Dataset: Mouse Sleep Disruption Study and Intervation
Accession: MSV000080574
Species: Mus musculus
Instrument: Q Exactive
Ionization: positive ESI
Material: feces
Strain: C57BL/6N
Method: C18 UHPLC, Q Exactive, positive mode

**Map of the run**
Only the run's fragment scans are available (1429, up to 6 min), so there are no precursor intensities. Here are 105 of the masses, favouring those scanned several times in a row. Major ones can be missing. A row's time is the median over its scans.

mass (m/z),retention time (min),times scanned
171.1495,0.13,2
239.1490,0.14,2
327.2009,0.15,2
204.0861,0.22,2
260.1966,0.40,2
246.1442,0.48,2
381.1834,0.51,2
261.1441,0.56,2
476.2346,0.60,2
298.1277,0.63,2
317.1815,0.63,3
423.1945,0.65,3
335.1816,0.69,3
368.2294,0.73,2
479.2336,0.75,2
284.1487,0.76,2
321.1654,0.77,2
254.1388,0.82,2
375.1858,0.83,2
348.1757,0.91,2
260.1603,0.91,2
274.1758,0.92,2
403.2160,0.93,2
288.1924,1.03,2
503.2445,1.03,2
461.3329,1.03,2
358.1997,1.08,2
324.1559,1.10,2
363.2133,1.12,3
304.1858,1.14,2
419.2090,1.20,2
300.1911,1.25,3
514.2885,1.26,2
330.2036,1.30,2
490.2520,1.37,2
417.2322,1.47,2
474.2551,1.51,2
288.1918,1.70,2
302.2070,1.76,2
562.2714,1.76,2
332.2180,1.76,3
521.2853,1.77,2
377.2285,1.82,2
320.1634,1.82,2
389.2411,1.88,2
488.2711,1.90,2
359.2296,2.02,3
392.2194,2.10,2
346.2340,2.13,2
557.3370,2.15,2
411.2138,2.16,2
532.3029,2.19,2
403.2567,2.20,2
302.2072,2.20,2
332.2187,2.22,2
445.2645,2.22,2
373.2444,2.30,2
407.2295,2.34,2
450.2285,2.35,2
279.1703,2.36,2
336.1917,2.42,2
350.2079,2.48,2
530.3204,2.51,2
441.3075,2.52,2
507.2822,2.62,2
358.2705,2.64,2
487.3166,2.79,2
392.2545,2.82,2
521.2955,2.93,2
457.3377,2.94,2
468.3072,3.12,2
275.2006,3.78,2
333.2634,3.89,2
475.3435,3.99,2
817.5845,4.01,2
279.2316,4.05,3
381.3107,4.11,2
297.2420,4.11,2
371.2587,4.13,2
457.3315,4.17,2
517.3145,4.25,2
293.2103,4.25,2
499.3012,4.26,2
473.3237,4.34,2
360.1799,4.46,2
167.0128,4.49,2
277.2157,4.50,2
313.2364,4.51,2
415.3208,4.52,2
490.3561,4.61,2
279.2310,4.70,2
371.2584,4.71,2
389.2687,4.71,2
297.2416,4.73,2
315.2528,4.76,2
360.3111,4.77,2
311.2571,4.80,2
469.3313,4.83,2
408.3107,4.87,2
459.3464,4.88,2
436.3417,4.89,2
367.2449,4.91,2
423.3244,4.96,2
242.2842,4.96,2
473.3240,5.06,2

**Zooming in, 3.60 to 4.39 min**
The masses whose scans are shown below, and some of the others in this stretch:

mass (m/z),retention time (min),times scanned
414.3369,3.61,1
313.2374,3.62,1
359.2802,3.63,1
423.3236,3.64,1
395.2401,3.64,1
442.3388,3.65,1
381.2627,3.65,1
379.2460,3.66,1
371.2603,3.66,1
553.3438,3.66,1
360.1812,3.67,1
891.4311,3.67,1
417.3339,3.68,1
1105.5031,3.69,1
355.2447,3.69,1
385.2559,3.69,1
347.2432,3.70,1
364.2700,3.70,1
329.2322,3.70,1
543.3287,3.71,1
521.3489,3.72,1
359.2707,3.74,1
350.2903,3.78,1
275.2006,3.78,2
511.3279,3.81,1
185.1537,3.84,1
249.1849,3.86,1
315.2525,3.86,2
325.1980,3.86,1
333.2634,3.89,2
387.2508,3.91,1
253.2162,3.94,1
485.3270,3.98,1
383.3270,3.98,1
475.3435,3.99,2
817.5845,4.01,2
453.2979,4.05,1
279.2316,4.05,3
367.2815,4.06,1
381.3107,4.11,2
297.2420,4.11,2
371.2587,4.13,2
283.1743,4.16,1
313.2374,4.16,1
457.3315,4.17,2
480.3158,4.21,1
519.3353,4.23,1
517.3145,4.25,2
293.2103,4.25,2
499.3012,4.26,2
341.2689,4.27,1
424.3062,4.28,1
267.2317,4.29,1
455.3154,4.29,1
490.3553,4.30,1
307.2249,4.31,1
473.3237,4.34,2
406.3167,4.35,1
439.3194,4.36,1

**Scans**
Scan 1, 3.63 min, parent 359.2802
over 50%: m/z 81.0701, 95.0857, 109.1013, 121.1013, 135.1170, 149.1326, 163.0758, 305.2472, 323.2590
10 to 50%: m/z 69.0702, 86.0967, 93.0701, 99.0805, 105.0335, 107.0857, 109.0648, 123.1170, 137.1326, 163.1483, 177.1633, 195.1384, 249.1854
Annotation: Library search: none. Formula: undetermined. Losses from the precursor: 2 H2O to 323.2590. Low-mass fragments fit 149.1326 C11H17+, 137.1326 C10H17+, 135.1170 C10H15+, 123.1170 C9H15+, 121.1013 C9H13+, 109.1013 C8H13+, 107.0857 C8H11+, 95.0857 C7H11+, 93.0701 C7H9+, 86.0967 C5H12N+, 81.0701 C6H9+, 69.0702 C5H9+. Commonly read as 86.0967 (leucine or isoleucine immonium), though other structures fit.

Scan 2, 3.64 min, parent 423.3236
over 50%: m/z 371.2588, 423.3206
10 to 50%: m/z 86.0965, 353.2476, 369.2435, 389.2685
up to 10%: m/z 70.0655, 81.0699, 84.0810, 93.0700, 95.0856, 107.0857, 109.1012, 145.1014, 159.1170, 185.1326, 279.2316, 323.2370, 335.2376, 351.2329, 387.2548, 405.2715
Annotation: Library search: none. Formula: undetermined. Low-mass fragments fit 159.1170 C12H15+, 145.1014 C11H13+, 109.1012 C8H13+, 107.0857 C8H11+, 95.0856 C7H11+, 93.0700 C7H9+, 86.0965 C5H12N+, 84.0810 C5H10N+, 81.0699 C6H9+, 70.0655 C4H8N+.

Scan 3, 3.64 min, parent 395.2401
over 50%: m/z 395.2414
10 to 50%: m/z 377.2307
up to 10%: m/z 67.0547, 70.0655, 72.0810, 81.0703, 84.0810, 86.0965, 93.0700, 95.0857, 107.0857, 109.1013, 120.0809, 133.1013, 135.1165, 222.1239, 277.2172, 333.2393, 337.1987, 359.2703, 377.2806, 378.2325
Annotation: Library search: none. Formula: undetermined. Losses from the precursor: H2O to 377.2307. Low-mass fragments fit 135.1165 C10H15+, 133.1013 C10H13+, 109.1013 C8H13+, 107.0857 C8H11+, 95.0857 C7H11+, 93.0700 C7H9+, 86.0965 C5H12N+, 84.0810 C5H10N+, 81.0703 C6H9+, 72.0810 C4H10N+, 70.0655 C4H8N+, 67.0547 C5H7+. Commonly read as 86.0965 (leucine or isoleucine immonium), 70.0655 (proline immonium), though other structures fit.

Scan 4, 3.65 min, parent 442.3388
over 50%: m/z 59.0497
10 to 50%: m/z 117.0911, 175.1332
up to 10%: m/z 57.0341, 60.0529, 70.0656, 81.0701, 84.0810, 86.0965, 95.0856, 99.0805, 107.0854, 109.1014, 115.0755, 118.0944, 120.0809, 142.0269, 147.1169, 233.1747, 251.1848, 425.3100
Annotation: Likely PPG (7), CC(O)COC(C)COC(C)COC(C)COC(C)COC(C)COC(C)CO (C21H44O8, [M+NH4]+). Confidence 0.85. Class: Organooxygen compounds.
Assigned peaks:
57.0341 = C3H5O+
59.0497 = C3H7O+
117.0911 = C6H13O2+
175.1332 = C9H19O3+
Chance of each structure for C21H44O8 [M+NH4]+:
85% PPG (7), CC(O)COC(C)COC(C)COC(C)COC(C)COC(C)COC(C)CO
3% CC(O)COCC(C)OCC(C)OCC(C)OCC(C)OCC(C)OCC(C)O
12% something else

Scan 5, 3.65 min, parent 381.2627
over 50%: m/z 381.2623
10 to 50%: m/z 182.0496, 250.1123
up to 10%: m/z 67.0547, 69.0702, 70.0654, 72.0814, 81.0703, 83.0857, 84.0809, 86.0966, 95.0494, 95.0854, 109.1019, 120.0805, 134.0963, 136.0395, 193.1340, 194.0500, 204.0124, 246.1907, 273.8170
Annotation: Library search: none. Formula: undetermined. Low-mass fragments fit 134.0963 C9H12N+, 109.1019 C8H13+, 95.0854 C7H11+, 95.0494 C6H7O+, 86.0966 C5H12N+, 84.0809 C5H10N+, 83.0857 C6H11+, 81.0703 C6H9+, 72.0814 C4H10N+, 70.0654 C4H8N+, 69.0702 C5H9+, 67.0547 C5H7+. Commonly read as 86.0966 (leucine or isoleucine immonium), though other structures fit.

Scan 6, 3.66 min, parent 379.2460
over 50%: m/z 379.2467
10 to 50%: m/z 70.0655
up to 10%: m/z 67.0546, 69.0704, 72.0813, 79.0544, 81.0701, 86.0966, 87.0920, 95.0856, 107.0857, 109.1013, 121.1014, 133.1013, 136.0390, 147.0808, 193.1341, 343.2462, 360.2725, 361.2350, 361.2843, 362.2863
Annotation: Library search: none. Formula: undetermined. Losses from the precursor: H2O to 361.2350. Low-mass fragments fit 133.1013 C10H13+, 121.1014 C9H13+, 109.1013 C8H13+, 107.0857 C8H11+, 95.0856 C7H11+, 87.0920 C4H11N2+, 86.0966 C5H12N+, 81.0701 C6H9+, 79.0544 C6H7+, 72.0813 C4H10N+, 70.0655 C4H8N+, 69.0704 C5H9+, 67.0546 C5H7+. Commonly read as 86.0966 (leucine or isoleucine immonium), 70.0655 (proline immonium), though other structures fit.

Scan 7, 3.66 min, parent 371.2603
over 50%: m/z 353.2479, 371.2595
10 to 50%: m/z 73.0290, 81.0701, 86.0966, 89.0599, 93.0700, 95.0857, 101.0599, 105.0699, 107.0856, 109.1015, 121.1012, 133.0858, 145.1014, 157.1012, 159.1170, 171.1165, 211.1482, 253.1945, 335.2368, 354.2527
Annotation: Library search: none. Formula: undetermined. Low-mass fragments fit 171.1165 C13H15+, 159.1170 C12H15+, 157.1012 C12H13+, 145.1014 C11H13+, 121.1012 C9H13+, 109.1015 C8H13+, 107.0856 C8H11+, 105.0699 C8H9+, 101.0599 C5H9O2+, 95.0857 C7H11+, 93.0700 C7H9+, 89.0599 C4H9O2+, 86.0966 C5H12N+, 81.0701 C6H9+, 73.0290 C3H5O2+. Commonly read as 89.0599 (polyethylene glycol unit), 86.0966 (leucine or isoleucine immonium), though other structures fit.

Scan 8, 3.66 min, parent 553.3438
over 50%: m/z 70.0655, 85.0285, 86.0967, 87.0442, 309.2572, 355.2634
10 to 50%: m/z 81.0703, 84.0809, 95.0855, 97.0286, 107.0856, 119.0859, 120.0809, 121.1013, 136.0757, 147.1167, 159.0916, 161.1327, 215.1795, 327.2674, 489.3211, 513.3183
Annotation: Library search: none. Formula: undetermined. Low-mass fragments fit 161.1327 C12H17+, 159.0916 C10H11N2+, 147.1167 C11H15+, 121.1013 C9H13+, 119.0859 C9H11+, 107.0856 C8H11+, 97.0286 C5H5O2+, 95.0855 C7H11+, 87.0442 C4H7O2+, 86.0967 C5H12N+, 85.0285 C4H5O2+, 84.0809 C5H10N+, 81.0703 C6H9+, 70.0655 C4H8N+. Commonly read as 159.0916 (tryptophan immonium), 86.0967 (leucine or isoleucine immonium), 84.0809 (lysine or pipecolate immonium), though other structures fit.

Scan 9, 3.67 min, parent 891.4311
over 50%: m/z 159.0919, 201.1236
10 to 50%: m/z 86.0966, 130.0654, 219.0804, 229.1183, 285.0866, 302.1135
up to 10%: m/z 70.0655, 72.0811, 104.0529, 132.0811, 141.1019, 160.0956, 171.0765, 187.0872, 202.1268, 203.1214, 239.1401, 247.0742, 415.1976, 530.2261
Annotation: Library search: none. Formula: undetermined. Low-mass fragments fit 159.0919 C10H11N2+, 130.0654 C9H8N+, 86.0966 C5H12N+, 72.0811 C4H10N+, 70.0655 C4H8N+. Commonly read as 159.0919 (tryptophan immonium), 86.0966 (leucine or isoleucine immonium), though other structures fit.

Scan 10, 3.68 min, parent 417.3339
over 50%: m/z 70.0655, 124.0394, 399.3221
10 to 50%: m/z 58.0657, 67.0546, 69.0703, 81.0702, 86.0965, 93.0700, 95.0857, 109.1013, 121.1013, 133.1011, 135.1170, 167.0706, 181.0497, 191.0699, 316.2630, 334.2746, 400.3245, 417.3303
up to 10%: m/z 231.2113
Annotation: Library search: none. Formula: undetermined. Losses from the precursor: H2O to 399.3221. Low-mass fragments fit 135.1170 C10H15+, 133.1011 C10H13+, 121.1013 C9H13+, 109.1013 C8H13+, 95.0857 C7H11+, 93.0700 C7H9+, 86.0965 C5H12N+, 81.0702 C6H9+, 70.0655 C4H8N+, 69.0703 C5H9+, 67.0546 C5H7+, 58.0657 C3H8N+. Commonly read as 86.0965 (leucine or isoleucine immonium), 70.0655 (proline immonium), though other structures fit.

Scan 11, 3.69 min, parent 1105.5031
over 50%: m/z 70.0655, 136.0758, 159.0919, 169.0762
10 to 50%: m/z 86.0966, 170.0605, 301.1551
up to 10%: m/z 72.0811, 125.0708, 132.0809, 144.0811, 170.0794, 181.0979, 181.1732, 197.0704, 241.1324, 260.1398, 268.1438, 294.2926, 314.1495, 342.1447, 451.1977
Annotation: Best ion formula, uncertain: C55H69N12O13+. This scan alone may not settle the call. Confidence 0.70.
Assigned peaks:
70.0655 = C4H8N+
72.0811 = C4H10N+
86.0966 = C5H12N+
125.0708 = C6H9N2O+
132.0809 = C9H10N+
136.0758 = C8H10NO+
144.0811 = C10H10N+
159.0919 = C10H11N2+
169.0762 = C11H9N2+
170.0605 = C11H8NO+
181.0979 = C9H13N2O2+
197.0704 = C12H9N2O+
268.1438 = C16H18N3O+
301.1551 = C17H21N2O3+
314.1495 = C17H20N3O3+

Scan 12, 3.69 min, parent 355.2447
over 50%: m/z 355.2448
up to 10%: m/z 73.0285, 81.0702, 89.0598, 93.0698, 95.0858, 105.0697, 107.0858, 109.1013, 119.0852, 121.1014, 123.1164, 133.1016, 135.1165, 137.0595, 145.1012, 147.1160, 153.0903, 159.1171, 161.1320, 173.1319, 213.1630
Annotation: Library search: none. Formula: undetermined. Low-mass fragments fit 173.1319 C13H17+, 161.1320 C12H17+, 159.1171 C12H15+, 147.1160 C11H15+, 145.1012 C11H13+, 135.1165 C10H15+, 133.1016 C10H13+, 123.1164 C9H15+, 121.1014 C9H13+, 119.0852 C9H11+, 109.1013 C8H13+, 107.0858 C8H11+, 105.0697 C8H9+, 95.0858 C7H11+, 93.0698 C7H9+, 89.0598 C4H9O2+, 81.0702 C6H9+, 73.0285 C3H5O2+. Commonly read as 89.0598 (polyethylene glycol unit), though other structures fit.

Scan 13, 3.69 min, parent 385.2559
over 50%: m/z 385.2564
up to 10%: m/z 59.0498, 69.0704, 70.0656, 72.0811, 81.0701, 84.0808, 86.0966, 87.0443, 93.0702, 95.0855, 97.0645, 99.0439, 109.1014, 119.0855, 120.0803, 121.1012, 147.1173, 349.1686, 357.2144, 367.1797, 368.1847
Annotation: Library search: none. Formula: undetermined. Low-mass fragments fit 147.1173 C11H15+, 121.1012 C9H13+, 119.0855 C9H11+, 109.1014 C8H13+, 95.0855 C7H11+, 93.0702 C7H9+, 87.0443 C4H7O2+, 86.0966 C5H12N+, 84.0808 C5H10N+, 81.0701 C6H9+, 72.0811 C4H10N+, 70.0656 C4H8N+, 69.0704 C5H9+, 59.0498 C3H7O+. Commonly read as 86.0966 (leucine or isoleucine immonium), 84.0808 (lysine or pipecolate immonium), though other structures fit.

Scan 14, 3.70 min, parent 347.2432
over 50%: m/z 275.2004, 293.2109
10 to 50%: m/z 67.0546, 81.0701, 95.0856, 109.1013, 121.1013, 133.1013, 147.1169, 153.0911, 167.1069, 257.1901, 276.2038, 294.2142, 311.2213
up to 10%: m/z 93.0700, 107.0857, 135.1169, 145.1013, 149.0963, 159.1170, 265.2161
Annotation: C18H35O6+; most likely C18H34O6 as [M+H]+. No structure assigned. Confidence 1.00. Class: Fatty Acyls.
Assigned peaks:
67.0546 = C5H7+
81.0701 = C6H9+
93.0700 = C7H9+
95.0856 = C7H11+
107.0857 = C8H11+
109.1013 = C8H13+
121.1013 = C9H13+
133.1013 = C10H13+
135.1169 = C10H15+
145.1013 = C11H13+
147.1169 = C11H15+
149.0963 = C10H13O+
153.0911 = C9H13O2+
159.1170 = C12H15+
167.1069 = C10H15O2+
257.1901 = C18H25O+
265.2161 = C17H29O2+
275.2004 = C18H27O2+
293.2109 = C18H29O3+
311.2213 = C18H31O4+

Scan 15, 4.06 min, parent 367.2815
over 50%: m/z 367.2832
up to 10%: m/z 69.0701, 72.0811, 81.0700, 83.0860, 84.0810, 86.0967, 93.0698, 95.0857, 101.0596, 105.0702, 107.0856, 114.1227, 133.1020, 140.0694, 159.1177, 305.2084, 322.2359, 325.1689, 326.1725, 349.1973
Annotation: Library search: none. Formula: undetermined. Low-mass fragments fit 159.1177 C12H15+, 133.1020 C10H13+, 107.0856 C8H11+, 105.0702 C8H9+, 95.0857 C7H11+, 93.0698 C7H9+, 86.0967 C5H12N+, 84.0810 C5H10N+, 83.0860 C6H11+, 81.0700 C6H9+, 72.0811 C4H10N+, 69.0701 C5H9+. Commonly read as 86.0967 (leucine or isoleucine immonium), 84.0810 (lysine or pipecolate immonium), though other structures fit.

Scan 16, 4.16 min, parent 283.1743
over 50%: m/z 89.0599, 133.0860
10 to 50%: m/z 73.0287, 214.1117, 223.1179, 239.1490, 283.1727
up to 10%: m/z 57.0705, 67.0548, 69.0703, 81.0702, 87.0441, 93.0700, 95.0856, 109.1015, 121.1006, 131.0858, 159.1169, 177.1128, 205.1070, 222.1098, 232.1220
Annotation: [M+H]+ of C12H26O7; best candidate, uncertain: Hexaethylene glycol, OCCOCCOCCOCCOCCOCCO. Confidence 0.56. Class: Organooxygen compounds.
Assigned peaks:
67.0548 = C5H7+
69.0703 = C5H9+
73.0287 = C3H5O2+
81.0702 = C6H9+
87.0441 = C4H7O2+
89.0599 = C4H9O2+
95.0856 = C7H11+
133.0860 = C6H13O3+
177.1128 = C8H17O4+
205.1070 = C9H17O5+
223.1179 = C9H19O6+
239.1490 = C10H23O6+
283.1727 = C12H27O7+ precursor
Chance of each structure for C12H26O7 [M+H]+:
56% Hexaethylene glycol, OCCOCCOCCOCCOCCOCCO
44% something else

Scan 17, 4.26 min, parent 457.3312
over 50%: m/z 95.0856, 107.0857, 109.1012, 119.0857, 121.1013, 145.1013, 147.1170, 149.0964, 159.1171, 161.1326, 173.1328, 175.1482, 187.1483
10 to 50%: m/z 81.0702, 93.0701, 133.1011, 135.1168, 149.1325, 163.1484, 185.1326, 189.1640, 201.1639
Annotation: Level 3: related to the [M+H-H2O]+ ion of Asiatic Acid, CC1CCC2(C(=O)O)CCC3(C)C(=CCC4C5(C)CC(O)C(O)C(C)(CO)C5CCC43C)C2C1C, with -CH2 (-14.0157 Da). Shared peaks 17, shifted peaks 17. That gives C29H45O4+. Treat the relationship as a lead only.
Assigned peaks:
81.0702 = C6H9+
93.0701 = C7H9+
95.0856 = C7H11+
107.0857 = C8H11+
109.1012 = C8H13+
119.0857 = C9H11+
121.1013 = C9H13+
133.1011 = C10H13+
135.1168 = C10H15+
145.1013 = C11H13+
147.1170 = C11H15+
149.1325 = C11H17+
159.1171 = C12H15+
161.1326 = C12H17+
163.1484 = C12H19+
173.1328 = C13H17+
175.1482 = C13H19+
185.1326 = C14H17+
187.1483 = C14H19+
189.1640 = C14H21+
201.1639 = C15H21+

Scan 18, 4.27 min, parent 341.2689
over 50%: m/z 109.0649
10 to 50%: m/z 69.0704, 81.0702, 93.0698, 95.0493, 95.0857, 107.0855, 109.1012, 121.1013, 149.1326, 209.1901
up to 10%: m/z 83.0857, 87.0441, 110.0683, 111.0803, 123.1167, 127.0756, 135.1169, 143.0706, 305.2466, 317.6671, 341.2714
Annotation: Composition C20H37O4+; not identified further. Confidence 1.00.
Assigned peaks:
69.0704 = C5H9+
81.0702 = C6H9+
83.0857 = C6H11+
87.0441 = C4H7O2+
93.0698 = C7H9+
95.0493 = C6H7O+
95.0857 = C7H11+
107.0855 = C8H11+
109.0649 = C7H9O+
109.1012 = C8H13+
111.0803 = C7H11O+
121.1013 = C9H13+
123.1167 = C9H15+
127.0756 = C7H11O2+
135.1169 = C10H15+
143.0706 = C7H11O3+
149.1326 = C11H17+
209.1901 = C14H25O+
305.2466 = C20H33O2+
341.2714 = C20H37O4+ precursor

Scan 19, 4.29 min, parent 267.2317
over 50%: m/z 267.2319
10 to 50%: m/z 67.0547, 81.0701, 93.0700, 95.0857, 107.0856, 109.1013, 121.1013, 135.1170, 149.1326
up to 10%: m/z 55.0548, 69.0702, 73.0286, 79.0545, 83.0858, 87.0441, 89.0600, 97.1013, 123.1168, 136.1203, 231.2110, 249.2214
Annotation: Composition C17H31O2+; not identified further. Confidence 0.99.
Assigned peaks:
55.0548 = C4H7+
67.0547 = C5H7+
69.0702 = C5H9+
73.0286 = C3H5O2+
79.0545 = C6H7+
81.0701 = C6H9+
83.0858 = C6H11+
87.0441 = C4H7O2+
93.0700 = C7H9+
95.0857 = C7H11+
97.1013 = C7H13+
107.0856 = C8H11+
109.1013 = C8H13+
121.1013 = C9H13+
123.1168 = C9H15+
135.1170 = C10H15+
149.1326 = C11H17+
231.2110 = C17H27+
249.2214 = C17H29O+
267.2319 = C17H31O2+ precursor

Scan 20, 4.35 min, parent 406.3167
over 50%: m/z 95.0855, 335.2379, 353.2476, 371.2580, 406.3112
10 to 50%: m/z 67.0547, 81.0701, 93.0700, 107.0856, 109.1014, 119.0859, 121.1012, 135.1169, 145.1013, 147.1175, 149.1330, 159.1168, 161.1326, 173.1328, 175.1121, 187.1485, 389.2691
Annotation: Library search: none. Formula: undetermined. Low-mass fragments fit 173.1328 C13H17+, 161.1326 C12H17+, 159.1168 C12H15+, 149.1330 C11H17+, 147.1175 C11H15+, 145.1013 C11H13+, 135.1169 C10H15+, 121.1012 C9H13+, 119.0859 C9H11+, 109.1014 C8H13+, 107.0856 C8H11+, 95.0855 C7H11+, 93.0700 C7H9+, 81.0701 C6H9+, 67.0547 C5H7+.

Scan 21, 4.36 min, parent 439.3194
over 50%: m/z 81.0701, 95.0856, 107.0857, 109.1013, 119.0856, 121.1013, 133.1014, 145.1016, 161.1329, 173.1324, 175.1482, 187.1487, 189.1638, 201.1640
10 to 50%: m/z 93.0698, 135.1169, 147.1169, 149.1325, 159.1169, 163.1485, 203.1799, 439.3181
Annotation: Composition C29H43O3+; not identified further. Confidence 1.00.
Assigned peaks:
81.0701 = C6H9+
93.0698 = C7H9+
95.0856 = C7H11+
107.0857 = C8H11+
109.1013 = C8H13+
119.0856 = C9H11+
121.1013 = C9H13+
133.1014 = C10H13+
135.1169 = C10H15+
145.1016 = C11H13+
147.1169 = C11H15+
149.1325 = C11H17+
159.1169 = C12H15+
161.1329 = C12H17+
163.1485 = C12H19+
173.1324 = C13H17+
175.1482 = C13H19+
187.1487 = C14H19+
189.1638 = C14H21+
201.1640 = C15H21+
203.1799 = C15H23+
439.3181 = C29H43O3+ precursor

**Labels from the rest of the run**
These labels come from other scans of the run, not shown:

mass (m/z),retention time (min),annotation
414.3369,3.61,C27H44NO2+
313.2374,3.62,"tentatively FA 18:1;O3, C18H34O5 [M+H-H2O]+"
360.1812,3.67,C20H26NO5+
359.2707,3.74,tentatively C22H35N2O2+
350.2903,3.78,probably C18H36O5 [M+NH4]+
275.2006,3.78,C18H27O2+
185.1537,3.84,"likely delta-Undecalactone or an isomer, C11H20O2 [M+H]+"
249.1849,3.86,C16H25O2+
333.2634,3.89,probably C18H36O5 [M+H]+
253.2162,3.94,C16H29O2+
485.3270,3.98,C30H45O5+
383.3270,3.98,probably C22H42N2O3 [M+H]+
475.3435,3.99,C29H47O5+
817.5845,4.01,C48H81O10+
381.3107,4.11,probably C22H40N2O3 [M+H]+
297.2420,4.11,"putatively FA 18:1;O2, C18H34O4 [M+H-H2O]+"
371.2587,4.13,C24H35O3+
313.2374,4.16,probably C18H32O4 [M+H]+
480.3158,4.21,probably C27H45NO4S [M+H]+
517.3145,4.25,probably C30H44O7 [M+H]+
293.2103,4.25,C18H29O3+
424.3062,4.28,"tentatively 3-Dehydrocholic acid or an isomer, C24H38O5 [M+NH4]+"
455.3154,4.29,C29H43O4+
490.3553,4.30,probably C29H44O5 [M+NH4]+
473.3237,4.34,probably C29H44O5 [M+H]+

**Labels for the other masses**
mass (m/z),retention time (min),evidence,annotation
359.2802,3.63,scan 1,no label
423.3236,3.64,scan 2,no label
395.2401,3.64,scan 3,no label
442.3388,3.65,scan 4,"likely PPG (7), C21H44O8 [M+NH4]+, usually a lab contaminant"
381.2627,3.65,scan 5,no label
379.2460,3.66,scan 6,no label
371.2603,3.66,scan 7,no label
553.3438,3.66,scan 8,no label
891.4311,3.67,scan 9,no label
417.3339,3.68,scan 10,no label
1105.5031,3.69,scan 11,tentatively C55H69N12O13+
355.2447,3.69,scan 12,no label
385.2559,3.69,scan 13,no label
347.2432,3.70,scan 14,probably C18H34O6 [M+H]+
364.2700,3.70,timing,probably [M+NH4]+ of the molecule that gives 347.2432 (C18H34O6)
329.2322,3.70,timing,probably [M+H-H2O]+ of the molecule that gives 347.2432 (C18H34O6)
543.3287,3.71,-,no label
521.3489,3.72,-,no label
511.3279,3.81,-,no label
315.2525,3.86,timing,probably [M+H-H2O]+ of the molecule that gives 333.2634 (C18H36O5)
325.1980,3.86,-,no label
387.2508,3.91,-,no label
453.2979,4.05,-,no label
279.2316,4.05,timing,probably [M+H-2H2O]+ of the molecule that gives 297.2420 (putatively FA 18:1;O2)
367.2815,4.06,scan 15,no label
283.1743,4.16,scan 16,"tentatively Hexaethylene glycol, C12H26O7 [M+H]+, usually a lab contaminant"
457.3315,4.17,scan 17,C29H45O4+
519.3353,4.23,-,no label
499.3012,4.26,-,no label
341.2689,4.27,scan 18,C20H37O4+
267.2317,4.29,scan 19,C17H31O2+
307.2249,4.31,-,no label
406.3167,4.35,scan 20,no label
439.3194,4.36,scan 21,C29H43O3+

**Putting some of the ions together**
- At 3.70 min, 3 masses probably come from one molecule, C18H34O6: 347.2432 [M+H]+, 364.2700 [M+NH4]+ and 329.2322 [M+H-H2O]+.
- At 3.89 min, 2 masses probably come from one molecule, C18H36O5: 333.2634 [M+H]+ and 315.2525 [M+H-H2O]+.
- At 4.11 min, 2 masses probably come from one molecule, putatively FA 18:1;O2 (C18H34O4): 297.2420 [M+H-H2O]+ and 279.2316 [M+H-2H2O]+.